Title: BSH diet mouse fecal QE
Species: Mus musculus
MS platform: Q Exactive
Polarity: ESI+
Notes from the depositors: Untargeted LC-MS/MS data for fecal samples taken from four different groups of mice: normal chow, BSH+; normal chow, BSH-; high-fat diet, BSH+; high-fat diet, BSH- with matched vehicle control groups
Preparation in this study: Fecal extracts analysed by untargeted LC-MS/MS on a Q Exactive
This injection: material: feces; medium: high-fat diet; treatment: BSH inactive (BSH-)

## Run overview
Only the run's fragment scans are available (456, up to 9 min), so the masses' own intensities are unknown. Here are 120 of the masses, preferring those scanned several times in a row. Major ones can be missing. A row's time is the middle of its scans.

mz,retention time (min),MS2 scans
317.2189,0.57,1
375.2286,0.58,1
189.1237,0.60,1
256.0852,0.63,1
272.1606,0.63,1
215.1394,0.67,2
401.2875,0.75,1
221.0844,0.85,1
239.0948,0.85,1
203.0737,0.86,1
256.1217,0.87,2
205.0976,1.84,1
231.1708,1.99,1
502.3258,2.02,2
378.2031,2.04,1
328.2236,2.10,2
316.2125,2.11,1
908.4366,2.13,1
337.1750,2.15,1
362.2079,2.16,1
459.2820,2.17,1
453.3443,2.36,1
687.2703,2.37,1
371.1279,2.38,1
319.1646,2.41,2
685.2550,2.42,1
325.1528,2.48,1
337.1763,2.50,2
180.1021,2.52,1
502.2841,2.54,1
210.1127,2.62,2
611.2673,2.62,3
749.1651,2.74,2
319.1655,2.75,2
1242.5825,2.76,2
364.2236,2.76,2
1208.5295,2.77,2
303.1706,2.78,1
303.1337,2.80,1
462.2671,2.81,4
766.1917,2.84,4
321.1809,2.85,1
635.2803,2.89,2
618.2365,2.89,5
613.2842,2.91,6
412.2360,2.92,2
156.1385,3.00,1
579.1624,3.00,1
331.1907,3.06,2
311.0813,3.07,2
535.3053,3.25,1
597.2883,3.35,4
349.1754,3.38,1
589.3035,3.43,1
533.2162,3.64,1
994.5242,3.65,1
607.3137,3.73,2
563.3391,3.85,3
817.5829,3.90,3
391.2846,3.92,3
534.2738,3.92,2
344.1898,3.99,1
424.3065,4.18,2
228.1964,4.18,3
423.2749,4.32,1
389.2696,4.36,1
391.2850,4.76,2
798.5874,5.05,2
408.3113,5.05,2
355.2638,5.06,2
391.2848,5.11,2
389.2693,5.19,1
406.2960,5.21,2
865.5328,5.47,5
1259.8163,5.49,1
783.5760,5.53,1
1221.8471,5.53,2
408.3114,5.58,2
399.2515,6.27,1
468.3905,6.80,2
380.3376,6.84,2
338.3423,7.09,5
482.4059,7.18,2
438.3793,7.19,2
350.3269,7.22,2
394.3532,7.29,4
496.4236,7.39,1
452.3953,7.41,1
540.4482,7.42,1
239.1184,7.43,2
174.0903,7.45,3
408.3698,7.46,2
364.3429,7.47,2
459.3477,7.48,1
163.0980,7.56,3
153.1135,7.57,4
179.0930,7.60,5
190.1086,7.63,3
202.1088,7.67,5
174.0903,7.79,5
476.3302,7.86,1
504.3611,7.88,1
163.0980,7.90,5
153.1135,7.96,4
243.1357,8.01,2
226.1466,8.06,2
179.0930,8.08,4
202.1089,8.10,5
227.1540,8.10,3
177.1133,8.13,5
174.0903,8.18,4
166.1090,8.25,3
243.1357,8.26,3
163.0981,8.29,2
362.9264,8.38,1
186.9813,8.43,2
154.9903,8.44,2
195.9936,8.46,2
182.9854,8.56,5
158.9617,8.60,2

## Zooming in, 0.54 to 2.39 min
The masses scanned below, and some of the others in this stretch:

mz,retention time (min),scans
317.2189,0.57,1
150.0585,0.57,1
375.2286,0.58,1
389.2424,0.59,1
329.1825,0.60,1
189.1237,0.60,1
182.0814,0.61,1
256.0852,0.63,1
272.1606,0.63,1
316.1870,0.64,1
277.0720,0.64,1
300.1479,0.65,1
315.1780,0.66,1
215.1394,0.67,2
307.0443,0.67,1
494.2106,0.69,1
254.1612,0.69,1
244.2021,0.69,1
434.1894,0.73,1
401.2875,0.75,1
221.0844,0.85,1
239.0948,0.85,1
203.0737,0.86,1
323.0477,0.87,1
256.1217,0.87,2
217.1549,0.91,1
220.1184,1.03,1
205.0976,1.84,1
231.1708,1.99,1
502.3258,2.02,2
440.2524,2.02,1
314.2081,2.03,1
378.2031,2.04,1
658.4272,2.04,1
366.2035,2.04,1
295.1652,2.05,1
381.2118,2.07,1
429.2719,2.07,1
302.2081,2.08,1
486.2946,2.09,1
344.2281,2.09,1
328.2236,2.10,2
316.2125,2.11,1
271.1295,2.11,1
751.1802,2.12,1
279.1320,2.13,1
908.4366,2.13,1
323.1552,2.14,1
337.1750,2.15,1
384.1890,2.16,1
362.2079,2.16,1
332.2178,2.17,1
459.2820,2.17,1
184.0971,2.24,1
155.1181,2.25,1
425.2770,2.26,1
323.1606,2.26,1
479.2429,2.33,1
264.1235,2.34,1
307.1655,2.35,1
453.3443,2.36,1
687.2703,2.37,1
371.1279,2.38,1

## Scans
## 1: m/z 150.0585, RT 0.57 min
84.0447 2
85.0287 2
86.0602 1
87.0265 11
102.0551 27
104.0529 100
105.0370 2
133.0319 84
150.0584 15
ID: [M+H]+ of C5H11NO2S: Methionine, CSCCC(N)C(=O)O.
Peaks: 87.0265 C4H7S+ | 102.0551 C4H8NO2+ | 104.0529 C4H10NS+ | 133.0319 C5H9O2S+ | 150.0584 precursor
Ranked candidates for C5H11NO2S [M+H]+: 0.91 Methionine, CSCCC(N)C(=O)O | 0.09 not listed

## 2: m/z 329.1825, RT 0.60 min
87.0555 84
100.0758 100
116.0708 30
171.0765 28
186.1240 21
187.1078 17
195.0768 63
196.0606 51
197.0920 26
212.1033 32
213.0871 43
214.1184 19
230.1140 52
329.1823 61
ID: Likely formula C14H24N4O5 ([M+H]+, ion C14H25N4O5+).
Peaks: 87.0555 C3H7N2O+ | 100.0758 C5H10NO+ | 116.0708 C5H10NO2+ | 171.0765 C7H11N2O3+ | 186.1240 C8H16N3O2+ | 187.1078 C8H15N2O3+ | 195.0768 C9H11N2O3+ | 196.0606 C9H10NO4+ | 197.0920 C9H13N2O3+ | 212.1033 C9H14N3O3+ | 213.0871 C9H13N2O4+ | 214.1184 C9H16N3O3+ | 230.1140 C9H16N3O4+ | 329.1823 precursor
Ranked candidates for C14H24N4O5 [M+H]+: 0.15 Val-Asn-Pro, CC(C)C(N)C(=O)NC(CC(N)=O)C(=O)N1CCCC1C(=O)O | 0.08 NCCCCC(=O)NC(CC(N)=O)C(=O)N1CCCC1C(=O)O (in silico) | 0.77 not listed

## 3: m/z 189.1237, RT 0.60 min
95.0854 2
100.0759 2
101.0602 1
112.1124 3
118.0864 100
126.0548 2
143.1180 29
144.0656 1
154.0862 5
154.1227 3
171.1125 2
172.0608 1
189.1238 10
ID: Likely formula C8H16N2O3 ([M+H]+, ion C8H17N2O3+).
Peaks: 118.0864 C5H12NO2+ | 143.1180 C7H15N2O+ | 154.0862 C8H12NO2+ | 189.1238 precursor
Ranked candidates for C8H16N2O3 [M+H]+: 0.17 Ala-Val, CC(N)C(=O)NC(C(=O)O)C(C)C | 0.83 not listed

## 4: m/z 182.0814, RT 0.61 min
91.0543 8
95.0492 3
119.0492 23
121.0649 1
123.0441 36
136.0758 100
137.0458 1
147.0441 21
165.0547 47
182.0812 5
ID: [M+H]+ of Tyrosine (C9H11NO3); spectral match. NC(Cc1ccc(O)cc1)C(=O)O.
Peaks: 91.0543 C7H7+ | 95.0492 C6H7O+ | 119.0492 C8H7O+ | 121.0649 C8H9O+ | 123.0441 C7H7O2+ | 136.0758 C8H10NO+ | 147.0441 C9H7O2+ | 165.0547 C9H9O3+ | 182.0812 precursor

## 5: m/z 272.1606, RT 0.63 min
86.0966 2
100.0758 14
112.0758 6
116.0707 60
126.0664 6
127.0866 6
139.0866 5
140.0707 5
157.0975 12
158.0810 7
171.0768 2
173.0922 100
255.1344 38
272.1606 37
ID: Likely formula C12H21N3O4 ([M+H]+, ion C12H22N3O4+).
Peaks: 100.0758 C5H10NO+ | 112.0758 C6H10NO+ | 116.0707 C5H10NO2+ | 126.0664 C5H8N3O+ | 127.0866 C6H11N2O+ | 139.0866 C7H11N2O+ | 140.0707 C7H10NO2+ | 157.0975 C7H13N2O2+ | 158.0810 C7H12NO3+ | 173.0922 C7H13N2O3+ | 255.1344 C12H19N2O4+ | 272.1606 precursor

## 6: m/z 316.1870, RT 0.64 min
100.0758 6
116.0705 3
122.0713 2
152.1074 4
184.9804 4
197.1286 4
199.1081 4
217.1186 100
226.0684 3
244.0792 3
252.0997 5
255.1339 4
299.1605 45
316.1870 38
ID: Likely formula C14H25N3O5 ([M+H]+, ion C14H26N3O5+).
Peaks: 100.0758 C5H10NO+ | 197.1286 C10H17N2O2+ | 217.1186 C9H17N2O4+ | 299.1605 C14H23N2O5+ | 316.1870 precursor

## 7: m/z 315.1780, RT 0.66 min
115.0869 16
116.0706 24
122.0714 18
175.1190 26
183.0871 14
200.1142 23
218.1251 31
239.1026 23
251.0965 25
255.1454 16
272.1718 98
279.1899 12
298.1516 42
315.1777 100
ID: Likely formula C12H22N6O4 ([M+H]+, ion C12H23N6O4+).
Peaks: 115.0869 C5H11N2O+ | 116.0706 C5H10NO2+ | 122.0714 C6H8N3+ | 175.1190 C6H15N4O2+ | 183.0871 C7H11N4O2+ | 200.1142 C7H14N5O2+ | 218.1251 C7H16N5O3+ | 255.1454 C11H19N4O3+ | 272.1718 C11H22N5O3+ | 298.1516 C12H20N5O4+ | 315.1777 precursor

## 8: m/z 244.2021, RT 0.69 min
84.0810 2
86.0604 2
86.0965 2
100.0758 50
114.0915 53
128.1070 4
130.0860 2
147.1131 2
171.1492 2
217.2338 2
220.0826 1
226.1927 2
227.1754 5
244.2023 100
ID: Composition C12H26N3O2+; not identified further. Class: Carboxylic acids and derivatives.
Peaks: 86.0965 C5H12N+ | 100.0758 C5H10NO+ | 114.0915 C6H12NO+ | 128.1070 C7H14NO+ | 226.1927 C12H24N3O+ | 227.1754 C12H23N2O2+ | 244.2023 precursor

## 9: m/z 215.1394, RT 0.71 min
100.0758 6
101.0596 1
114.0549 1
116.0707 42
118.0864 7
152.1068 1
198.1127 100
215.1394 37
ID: Likely formula C10H18N2O3 ([M+H]+, ion C10H19N2O3+).
Peaks: 100.0758 C5H10NO+ | 116.0707 C5H10NO2+ | 118.0864 C5H12NO2+ | 198.1127 C10H16NO3+ | 215.1394 precursor

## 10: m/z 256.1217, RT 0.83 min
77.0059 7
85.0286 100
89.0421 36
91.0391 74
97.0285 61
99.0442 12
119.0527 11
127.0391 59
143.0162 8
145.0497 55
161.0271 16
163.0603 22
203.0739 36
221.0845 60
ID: [M+NH4]+ of C9H18O5S; best candidate, uncertain: IPTG, CC(C)SC1OC(CO)C(O)C(O)C1O.
Peaks: 77.0059 C2H5OS+ | 85.0286 C4H5O2+ | 89.0421 C4H9S+ | 91.0391 C3H7O3+ | 97.0285 C5H5O2+ | 99.0442 C5H7O2+ | 119.0527 C5H11OS+ | 127.0391 C6H7O3+ | 143.0162 C6H7O2S+ | 145.0497 C6H9O4+ | 161.0271 C6H9O3S+ | 163.0603 C6H11O5+ | 203.0739 C9H15O3S+ | 221.0845 C9H17O4S+
Ranked candidates for C9H18O5S [M+NH4]+: 0.59 IPTG, CC(C)SC1OC(CO)C(O)C(O)C1O | 0.11 2-(hydroxymethyl)-6-propylsulfanyloxane-3,4,5-triol, CCCSC1OC(CO)C(O)C(O)C1O | 0.04 CC(C)SC1OC(C(O)CO)C(O)C1O | 0.03 CCCSC1OC(C(O)CO)C(O)C1O | 0.23 not listed

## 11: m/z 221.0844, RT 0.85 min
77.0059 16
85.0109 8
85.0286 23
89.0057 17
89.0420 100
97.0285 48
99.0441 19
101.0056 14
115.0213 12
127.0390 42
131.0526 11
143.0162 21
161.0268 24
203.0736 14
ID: Appears at about the same time as scan 10, and the two masses fit one molecule, C9H18O5S, as [M+NH4]+ there and [M+H-H2O]+ here. The ion is then C9H17O4S+.
Peaks: 77.0059 C2H5OS+ | 85.0109 C4H5S+ | 85.0286 C4H5O2+ | 89.0057 C3H5OS+ | 89.0420 C4H9S+ | 97.0285 C5H5O2+ | 99.0441 C5H7O2+ | 101.0056 C4H5OS+ | 115.0213 C5H7OS+ | 127.0390 C6H7O3+ | 131.0526 C6H11OS+ | 143.0162 C6H7O2S+ | 161.0268 C6H9O3S+ | 203.0736 C9H15O3S+

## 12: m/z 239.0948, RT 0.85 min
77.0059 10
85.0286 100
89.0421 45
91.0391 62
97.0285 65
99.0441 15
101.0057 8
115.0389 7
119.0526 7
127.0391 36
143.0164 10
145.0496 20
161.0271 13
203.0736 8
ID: Comes out with scan 10, and together they fit one molecule, C9H18O5S, as [M+NH4]+ there and [M+H]+ here. So this ion is probably C9H19O5S+.
Peaks: 77.0059 C2H5OS+ | 85.0286 C4H5O2+ | 89.0421 C4H9S+ | 91.0391 C3H7O3+ | 97.0285 C5H5O2+ | 99.0441 C5H7O2+ | 101.0057 C4H5OS+ | 115.0389 C5H7O3+ | 119.0526 C5H11OS+ | 127.0391 C6H7O3+ | 143.0164 C6H7O2S+ | 145.0496 C6H9O4+ | 161.0271 C6H9O3S+ | 203.0736 C9H15O3S+

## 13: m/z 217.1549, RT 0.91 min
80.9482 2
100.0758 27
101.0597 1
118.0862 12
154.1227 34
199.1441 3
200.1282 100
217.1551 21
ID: Likely formula C10H20N2O3 ([M+H]+, ion C10H21N2O3+). Class: Carboxylic acids and derivatives.
Peaks: 100.0758 C5H10NO+ | 118.0862 C5H12NO2+ | 154.1227 C9H16NO+ | 200.1282 C10H18NO3+ | 217.1551 precursor
Ranked candidates for C10H20N2O3 [M+H]+: 0.15 2-(5-aminopentanoylamino)-3-methylbutanoic acid, CC(C)C(NC(=O)CCCCN)C(=O)O | 0.85 not listed

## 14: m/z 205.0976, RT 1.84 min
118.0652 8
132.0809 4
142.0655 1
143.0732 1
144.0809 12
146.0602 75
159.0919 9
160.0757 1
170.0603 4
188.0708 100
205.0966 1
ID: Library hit: Tryptophan; C11H12N2O2; [M+H]+; NC(Cc1c[nH]c2ccccc12)C(=O)O. Could also be O=C(O)CNCc1c[nH]c2ccccc12.
Peaks: 118.0652 C8H8N+ | 132.0809 C9H10N+ | 142.0655 C10H8N+ | 144.0809 C10H10N+ | 146.0602 C9H8NO+ | 159.0919 C10H11N2+ | 160.0757 C10H10NO+ | 170.0603 C11H8NO+ | 188.0708 C11H10NO2+ | 205.0966 precursor

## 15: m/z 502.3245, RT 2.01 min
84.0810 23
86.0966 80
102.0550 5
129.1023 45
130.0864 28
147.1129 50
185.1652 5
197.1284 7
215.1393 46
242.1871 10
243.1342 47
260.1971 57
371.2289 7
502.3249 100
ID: Likely formula C23H43N5O7 ([M+H]+, ion C23H44N5O7+).
Peaks: 84.0810 C5H10N+ | 86.0966 C5H12N+ | 102.0550 C4H8NO2+ | 129.1023 C6H13N2O+ | 130.0864 C6H12NO2+ | 147.1129 C6H15N2O2+ | 185.1652 C10H21N2O+ | 197.1284 C10H17N2O2+ | 215.1393 C10H19N2O3+ | 242.1871 C12H24N3O2+ | 243.1342 C11H19N2O4+ | 260.1971 C12H26N3O3+ | 371.2289 C17H31N4O5+ | 502.3249 precursor

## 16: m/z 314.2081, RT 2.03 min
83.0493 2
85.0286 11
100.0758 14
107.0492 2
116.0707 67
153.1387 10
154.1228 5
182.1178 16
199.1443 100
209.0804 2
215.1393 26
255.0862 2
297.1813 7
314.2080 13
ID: Composition C15H28N3O4+; not identified further.
Peaks: 85.0286 C4H5O2+ | 100.0758 C5H10NO+ | 116.0707 C5H10NO2+ | 153.1387 C9H17N2+ | 154.1228 C9H16NO+ | 182.1178 C10H16NO2+ | 199.1443 C10H19N2O2+ | 215.1393 C10H19N2O3+ | 297.1813 C15H25N2O4+ | 314.2080 precursor

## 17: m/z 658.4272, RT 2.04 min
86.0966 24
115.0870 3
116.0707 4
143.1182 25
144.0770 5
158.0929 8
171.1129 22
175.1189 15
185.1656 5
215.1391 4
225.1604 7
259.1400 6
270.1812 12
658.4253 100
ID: Likely formula C29H55N9O8 ([M+H]+, ion C29H56N9O8+).
Peaks: 86.0966 C5H12N+ | 115.0870 C5H11N2O+ | 116.0707 C5H10NO2+ | 143.1182 C7H15N2O+ | 144.0770 C5H10N3O2+ | 158.0929 C6H12N3O2+ | 171.1129 C8H15N2O2+ | 175.1189 C6H15N4O2+ | 185.1656 C10H21N2O+ | 215.1391 C10H19N2O3+ | 225.1604 C12H21N2O2+ | 259.1400 C10H19N4O4+ | 270.1812 C13H24N3O3+ | 658.4253 precursor

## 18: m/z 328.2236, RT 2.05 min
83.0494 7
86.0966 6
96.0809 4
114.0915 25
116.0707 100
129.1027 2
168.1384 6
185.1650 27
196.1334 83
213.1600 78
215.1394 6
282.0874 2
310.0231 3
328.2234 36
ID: Likely formula C16H29N3O4 ([M+H]+, ion C16H30N3O4+). Class: Carboxylic acids and derivatives.
Peaks: 83.0494 C5H7O+ | 86.0966 C5H12N+ | 114.0915 C6H12NO+ | 116.0707 C5H10NO2+ | 168.1384 C10H18NO+ | 185.1650 C10H21N2O+ | 196.1334 C11H18NO2+ | 213.1600 C11H21N2O2+ | 215.1394 C10H19N2O3+ | 328.2234 precursor
Ranked candidates for C16H29N3O4 [M+H]+: 0.07 CC(C)C(NC(=O)CCCCCN)C(=O)N1CCCC1C(=O)O (in silico) | 0.04 Leu-Val-Pro, CC(C)CC(N)C(=O)NC(C(=O)N1CCCC1C(=O)O)C(C)C | 0.89 not listed

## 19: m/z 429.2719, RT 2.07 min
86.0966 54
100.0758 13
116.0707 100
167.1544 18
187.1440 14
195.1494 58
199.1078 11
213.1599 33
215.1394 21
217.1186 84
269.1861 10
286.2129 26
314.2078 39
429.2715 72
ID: Likely formula C20H36N4O6 ([M+H]+, ion C20H37N4O6+).
Peaks: 86.0966 C5H12N+ | 100.0758 C5H10NO+ | 116.0707 C5H10NO2+ | 167.1544 C10H19N2+ | 187.1440 C9H19N2O2+ | 195.1494 C11H19N2O+ | 199.1078 C9H15N2O3+ | 213.1599 C11H21N2O2+ | 215.1394 C10H19N2O3+ | 217.1186 C9H17N2O4+ | 269.1861 C14H25N2O3+ | 286.2129 C14H28N3O3+ | 314.2078 C15H28N3O4+ | 429.2715 precursor

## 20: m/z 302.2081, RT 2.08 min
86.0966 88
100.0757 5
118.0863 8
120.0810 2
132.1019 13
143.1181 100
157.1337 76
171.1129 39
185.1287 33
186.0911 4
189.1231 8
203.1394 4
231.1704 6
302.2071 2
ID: Likely formula C14H27N3O4 ([M+H]+, ion C14H28N3O4+).
Peaks: 86.0966 C5H12N+ | 100.0757 C5H10NO+ | 118.0863 C5H12NO2+ | 132.1019 C6H14NO2+ | 143.1181 C7H15N2O+ | 157.1337 C8H17N2O+ | 171.1129 C8H15N2O2+ | 185.1287 C9H17N2O2+ | 189.1231 C8H17N2O3+ | 203.1394 C9H19N2O3+ | 231.1704 C11H23N2O3+ | 302.2071 precursor
Ranked candidates for C14H27N3O4 [M+H]+: 0.09 Ala-Val-Leu, CC(C)CC(NC(=O)C(NC(=O)C(C)N)C(C)C)C(=O)O | 0.06 Ala-Val-Ile, CCC(C)C(NC(=O)C(NC(=O)C(C)N)C(C)C)C(=O)O | 0.85 not listed

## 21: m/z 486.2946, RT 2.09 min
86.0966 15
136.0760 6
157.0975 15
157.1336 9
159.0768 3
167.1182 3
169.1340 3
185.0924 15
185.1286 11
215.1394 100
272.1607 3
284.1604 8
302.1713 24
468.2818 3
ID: Likely formula C22H39N5O7 ([M+H]+, ion C22H40N5O7+). Class: Polypeptides.
Peaks: 86.0966 C5H12N+ | 136.0760 C8H10NO+ | 157.0975 C7H13N2O2+ | 157.1336 C8H17N2O+ | 185.0924 C8H13N2O3+ | 185.1286 C9H17N2O2+ | 215.1394 C10H19N2O3+ | 284.1604 C13H22N3O4+ | 302.1713 C13H24N3O5+
Ranked candidates for C22H39N5O7 [M+H]+: 0.09 CC(C)CC(N)C(=O)NC(C)C(=O)NC(CO)C(=O)N1CCCC1C(=O)NC(C(=O)O)C(C)C (in silico) | 0.03 CC(C)CC(NC(=O)C(C)N)C(=O)NC(CO)C(=O)N1CCCC1C(=O)NC(C(=O)O)C(C)C (in silico) | 0.88 not listed

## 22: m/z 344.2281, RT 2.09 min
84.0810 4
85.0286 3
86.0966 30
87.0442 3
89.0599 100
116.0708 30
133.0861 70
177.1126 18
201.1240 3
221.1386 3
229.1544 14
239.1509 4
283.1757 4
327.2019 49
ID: Composition C14H34NO8+; not identified further.
Peaks: 89.0599 C4H9O2+ | 133.0861 C6H13O3+ | 177.1126 C8H17O4+ | 327.2019 C14H31O8+

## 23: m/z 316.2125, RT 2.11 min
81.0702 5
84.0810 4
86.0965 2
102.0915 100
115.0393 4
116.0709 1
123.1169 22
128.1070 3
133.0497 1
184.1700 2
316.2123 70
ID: Likely formula C16H29NO5 ([M+H]+, ion C16H30NO5+).
Peaks: 81.0702 C6H9+ | 102.0915 C5H12NO+ | 123.1169 C9H15+ | 316.2123 precursor
Ranked candidates for C16H29NO5 [M+H]+: 0.11 COC(=O)CCC(=O)OCCN1C(C)(C)CC(O)CC1(C)C | 0.03 CC1(C)CC(OC(=O)CCCC(=O)O)CC(C)(C)N1CCO (in silico) | 0.03 COC(=O)CCC(=O)OC1CC(C)(C)N(CCO)C(C)(C)C1 (in silico) | 0.83 not listed

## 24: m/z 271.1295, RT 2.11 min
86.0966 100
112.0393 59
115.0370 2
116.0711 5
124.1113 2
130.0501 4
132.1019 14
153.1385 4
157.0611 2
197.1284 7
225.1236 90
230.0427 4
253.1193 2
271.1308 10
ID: Best ion formula, uncertain: C12H19N2O5+. This ion alone may not settle the call.
Peaks: 86.0966 C5H12N+ | 112.0393 C5H6NO2+ | 116.0711 C5H10NO2+ | 130.0501 C5H8NO3+ | 132.1019 C6H14NO2+ | 153.1385 C9H17N2+ | 197.1284 C10H17N2O2+ | 225.1236 C11H17N2O3+ | 271.1308 precursor

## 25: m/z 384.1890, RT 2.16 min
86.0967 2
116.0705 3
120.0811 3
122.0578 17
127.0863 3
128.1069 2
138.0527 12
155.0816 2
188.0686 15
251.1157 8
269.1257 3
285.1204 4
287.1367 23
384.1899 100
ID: Likely formula C19H27N3O4 ([M+Na]+, ion C19H27N3NaO4+).
Peaks: 86.0967 C5H12N+ | 116.0705 C5H10NO2+ | 120.0811 C8H10N+ | 122.0578 C5H9NNaO+ | 127.0863 C6H11N2O+ | 128.1069 C7H14NO+ | 138.0527 C5H9NNaO2+ | 155.0816 C7H11N2O2+ | 188.0686 C9H11NNaO2+ | 251.1157 C14H16N2NaO+ | 269.1257 C14H18N2NaO2+ | 285.1204 C14H18N2NaO3+ | 287.1367 C14H20N2NaO3+ | 384.1899 precursor
Ranked candidates for C19H27N3O4 [M+Na]+: 0.16 NCCCCC(=O)NC(Cc1ccccc1)C(=O)N1CCCC1C(=O)O (in silico) | 0.08 Val-Phe-Pro, CC(C)C(N)C(=O)NC(Cc1ccccc1)C(=O)N1CCCC1C(=O)O | 0.76 not listed

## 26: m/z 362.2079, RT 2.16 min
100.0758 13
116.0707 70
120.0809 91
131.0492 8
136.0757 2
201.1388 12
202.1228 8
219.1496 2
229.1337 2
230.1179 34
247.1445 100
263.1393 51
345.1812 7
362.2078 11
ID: Elutes with scan 25, and the two masses fit one molecule, C19H27N3O4, as [M+Na]+ there and [M+H]+ here. [M+H]+ of C19H27N3O4; a weak lead is Val-Phe-Pro, CC(C)C(N)C(=O)NC(Cc1ccccc1)C(=O)N1CCCC1C(=O)O or something close to it.
Peaks: 100.0758 C5H10NO+ | 116.0707 C5H10NO2+ | 120.0809 C8H10N+ | 131.0492 C9H7O+ | 201.1388 C13H17N2+ | 202.1228 C13H16NO+ | 230.1179 C14H16NO2+ | 247.1445 C14H19N2O2+ | 263.1393 C14H19N2O3+ | 345.1812 C19H25N2O4+ | 362.2078 precursor

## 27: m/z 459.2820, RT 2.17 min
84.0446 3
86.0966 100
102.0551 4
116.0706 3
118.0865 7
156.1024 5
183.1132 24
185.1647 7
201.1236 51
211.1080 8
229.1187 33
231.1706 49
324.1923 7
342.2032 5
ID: Likely formula C21H38N4O7 ([M+H]+, ion C21H39N4O7+).
Peaks: 86.0966 C5H12N+ | 118.0865 C5H12NO2+ | 156.1024 C8H14NO2+ | 183.1132 C9H15N2O2+ | 185.1647 C10H21N2O+ | 201.1236 C9H17N2O3+ | 211.1080 C10H15N2O3+ | 229.1187 C10H17N2O4+ | 231.1706 C11H23N2O3+ | 324.1923 C16H26N3O4+ | 342.2032 C16H28N3O5+
Ranked candidates for C21H38N4O7 [M+H]+: 0.16 CC(C)CC(NC(=O)C(NC(=O)C(N)CCC(=O)O)C(C)C)C(=O)NC(C(=O)O)C(C)C (in silico) | 0.84 not listed

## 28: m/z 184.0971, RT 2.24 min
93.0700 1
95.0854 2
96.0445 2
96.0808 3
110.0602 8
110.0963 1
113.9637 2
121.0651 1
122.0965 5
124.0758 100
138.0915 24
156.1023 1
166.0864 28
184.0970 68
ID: Likely formula C9H13NO3 ([M+H]+, ion C9H14NO3+).
Peaks: 110.0602 C6H8NO+ | 122.0965 C8H12N+ | 124.0758 C7H10NO+ | 138.0915 C8H12NO+ | 166.0864 C9H12NO2+ | 184.0970 precursor
Ranked candidates for C9H13NO3 [M+H]+: 0.07 CC1(C)OC(=O)C2C(=O)NCCC21 | 0.04 O=C(O)CC12CCCN1C(=O)CC2 (in silico) | 0.89 not listed

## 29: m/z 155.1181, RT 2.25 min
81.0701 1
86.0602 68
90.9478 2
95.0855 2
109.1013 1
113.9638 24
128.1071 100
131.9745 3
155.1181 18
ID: Likely formula C8H14N2O ([M+H]+, ion C8H15N2O+).
Peaks: 86.0602 C4H8NO+ | 128.1071 C7H14NO+ | 155.1181 precursor
Ranked candidates for C8H14N2O [M+H]+: 0.14 4-propan-2-ylmorpholine-3-carbonitrile, CC(C)N1CCOCC1C#N | 0.03 2-methyl-2-morpholin-4-ylpropanenitrile, CC(C)(C#N)N1CCOCC1 | 0.83 not listed

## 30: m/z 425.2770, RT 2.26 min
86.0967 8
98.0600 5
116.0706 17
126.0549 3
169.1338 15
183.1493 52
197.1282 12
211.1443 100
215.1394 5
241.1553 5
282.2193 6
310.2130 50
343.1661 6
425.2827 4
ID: Likely formula C21H36N4O5 ([M+H]+, ion C21H37N4O5+).
Peaks: 86.0967 C5H12N+ | 98.0600 C5H8NO+ | 116.0706 C5H10NO2+ | 169.1338 C9H17N2O+ | 183.1493 C10H19N2O+ | 197.1282 C10H17N2O2+ | 211.1443 C11H19N2O2+ | 215.1394 C10H19N2O3+ | 241.1553 C12H21N2O3+ | 310.2130 C16H28N3O3+
Ranked candidates for C21H36N4O5 [M+H]+: 0.14 CC(C)CC(N)C(=O)N1CCCC1C(=O)NC(C(=O)N1CCCC1C(=O)O)C(C)C (in silico) | 0.04 CCC(C)C(N)C(=O)N1CCCC1C(=O)NC(C(=O)N1CCCC1C(=O)O)C(C)C (in silico) | 0.82 not listed

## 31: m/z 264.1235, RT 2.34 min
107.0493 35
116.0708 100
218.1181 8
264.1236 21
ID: Likely formula C14H17NO4 ([M+H]+, ion C14H18NO4+).
Peaks: 107.0493 C7H7O+ | 116.0708 C5H10NO2+ | 218.1181 C13H16NO2+ | 264.1236 precursor
Ranked candidates for C14H17NO4 [M+H]+: 0.21 O=C(O)C1CCCN1C(=O)CCc1ccc(O)cc1 (in silico) | 0.79 not listed

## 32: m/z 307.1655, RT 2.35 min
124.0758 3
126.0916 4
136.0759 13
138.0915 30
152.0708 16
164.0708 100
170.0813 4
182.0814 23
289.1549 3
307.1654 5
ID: Composition C16H23N2O4+; not identified further.
Peaks: 126.0916 C7H12NO+ | 136.0759 C8H10NO+ | 138.0915 C8H12NO+ | 152.0708 C8H10NO2+ | 164.0708 C9H10NO2+ | 170.0813 C8H12NO3+ | 182.0814 C9H12NO3+ | 307.1654 precursor

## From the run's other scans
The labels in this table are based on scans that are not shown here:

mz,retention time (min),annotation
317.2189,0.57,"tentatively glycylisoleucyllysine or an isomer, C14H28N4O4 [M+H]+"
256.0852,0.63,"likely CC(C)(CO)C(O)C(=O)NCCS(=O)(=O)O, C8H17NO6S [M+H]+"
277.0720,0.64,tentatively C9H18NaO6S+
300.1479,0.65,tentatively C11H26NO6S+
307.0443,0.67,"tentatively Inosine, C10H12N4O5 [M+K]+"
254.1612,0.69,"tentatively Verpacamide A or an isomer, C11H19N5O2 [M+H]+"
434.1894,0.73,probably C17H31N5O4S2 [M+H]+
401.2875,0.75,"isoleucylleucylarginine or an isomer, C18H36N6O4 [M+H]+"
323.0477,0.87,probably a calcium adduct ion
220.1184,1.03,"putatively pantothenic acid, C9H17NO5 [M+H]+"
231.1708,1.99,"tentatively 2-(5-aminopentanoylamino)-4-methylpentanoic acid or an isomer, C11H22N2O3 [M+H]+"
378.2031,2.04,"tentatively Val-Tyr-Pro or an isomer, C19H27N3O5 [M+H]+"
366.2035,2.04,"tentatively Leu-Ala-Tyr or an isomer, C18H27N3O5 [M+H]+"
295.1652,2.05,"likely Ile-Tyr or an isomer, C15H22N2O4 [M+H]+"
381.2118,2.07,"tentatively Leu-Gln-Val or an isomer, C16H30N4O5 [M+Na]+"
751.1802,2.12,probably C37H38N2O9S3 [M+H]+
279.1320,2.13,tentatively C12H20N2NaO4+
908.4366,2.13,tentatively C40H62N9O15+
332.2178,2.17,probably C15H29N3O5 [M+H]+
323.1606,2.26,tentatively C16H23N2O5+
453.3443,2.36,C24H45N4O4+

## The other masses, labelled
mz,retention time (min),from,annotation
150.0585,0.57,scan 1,"Methionine, C5H11NO2S [M+H]+"
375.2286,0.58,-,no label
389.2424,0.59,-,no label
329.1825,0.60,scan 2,probably C14H24N4O5 [M+H]+
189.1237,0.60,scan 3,probably C8H16N2O3 [M+H]+
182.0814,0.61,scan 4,"putatively Tyrosine, C9H11NO3 [M+H]+"
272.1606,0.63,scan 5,probably C12H21N3O4 [M+H]+
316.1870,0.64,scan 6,probably C14H25N3O5 [M+H]+
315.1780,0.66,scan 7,probably C12H22N6O4 [M+H]+
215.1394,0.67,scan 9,probably C10H18N2O3 [M+H]+
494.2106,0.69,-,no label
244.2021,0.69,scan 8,C12H26N3O2+
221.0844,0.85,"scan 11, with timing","probably [M+H-H2O]+ of the molecule that gives 256.1217 (tentatively IPTG), usually a lab contaminant"
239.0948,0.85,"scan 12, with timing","probably [M+H]+ of the molecule that gives 256.1217 (tentatively IPTG), usually a lab contaminant"
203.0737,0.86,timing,"probably [M+H-2H2O]+ of the molecule that gives 256.1217 (tentatively IPTG), usually a lab contaminant"
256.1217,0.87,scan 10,"tentatively IPTG, C9H18O5S [M+NH4]+, usually a lab contaminant"
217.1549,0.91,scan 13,probably C10H20N2O3 [M+H]+
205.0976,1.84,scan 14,"putatively Tryptophan or an isomer, C11H12N2O2 [M+H]+"
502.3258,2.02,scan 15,probably C23H43N5O7 [M+H]+
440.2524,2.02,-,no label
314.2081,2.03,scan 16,C15H28N3O4+
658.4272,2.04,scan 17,probably C29H55N9O8 [M+H]+
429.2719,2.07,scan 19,probably C20H36N4O6 [M+H]+
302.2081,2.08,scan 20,probably C14H27N3O4 [M+H]+
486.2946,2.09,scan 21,probably C22H39N5O7 [M+H]+
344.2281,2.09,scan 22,C14H34NO8+
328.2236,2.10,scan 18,probably C16H29N3O4 [M+H]+
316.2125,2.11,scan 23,probably C16H29NO5 [M+H]+
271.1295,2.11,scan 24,tentatively C12H19N2O5+
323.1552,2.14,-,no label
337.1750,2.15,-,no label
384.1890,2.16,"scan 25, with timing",probably [M+Na]+ of the molecule that gives 362.2079 (tentatively Val-Phe-Pro or an isomer)
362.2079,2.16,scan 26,"tentatively Val-Phe-Pro or an isomer, C19H27N3O4 [M+H]+"
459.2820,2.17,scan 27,probably C21H38N4O7 [M+H]+
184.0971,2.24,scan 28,probably C9H13NO3 [M+H]+
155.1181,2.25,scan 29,probably C8H14N2O [M+H]+
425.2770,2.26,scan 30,probably C21H36N4O5 [M+H]+
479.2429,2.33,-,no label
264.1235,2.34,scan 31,probably C14H17NO4 [M+H]+
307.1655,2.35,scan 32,C16H23N2O4+
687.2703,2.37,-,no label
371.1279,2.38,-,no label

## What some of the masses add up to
- At 0.87 min, 4 masses probably come from one molecule, tentatively IPTG (C9H18O5S), usually a lab contaminant: 256.1217 [M+NH4]+, 239.0948 [M+H]+, 221.0844 [M+H-H2O]+ and 203.0737 [M+H-2H2O]+.
- At 2.16 min, 2 masses probably come from one molecule, tentatively Val-Phe-Pro or an isomer (C19H27N3O4): 362.2079 [M+H]+ and 384.1890 [M+Na]+.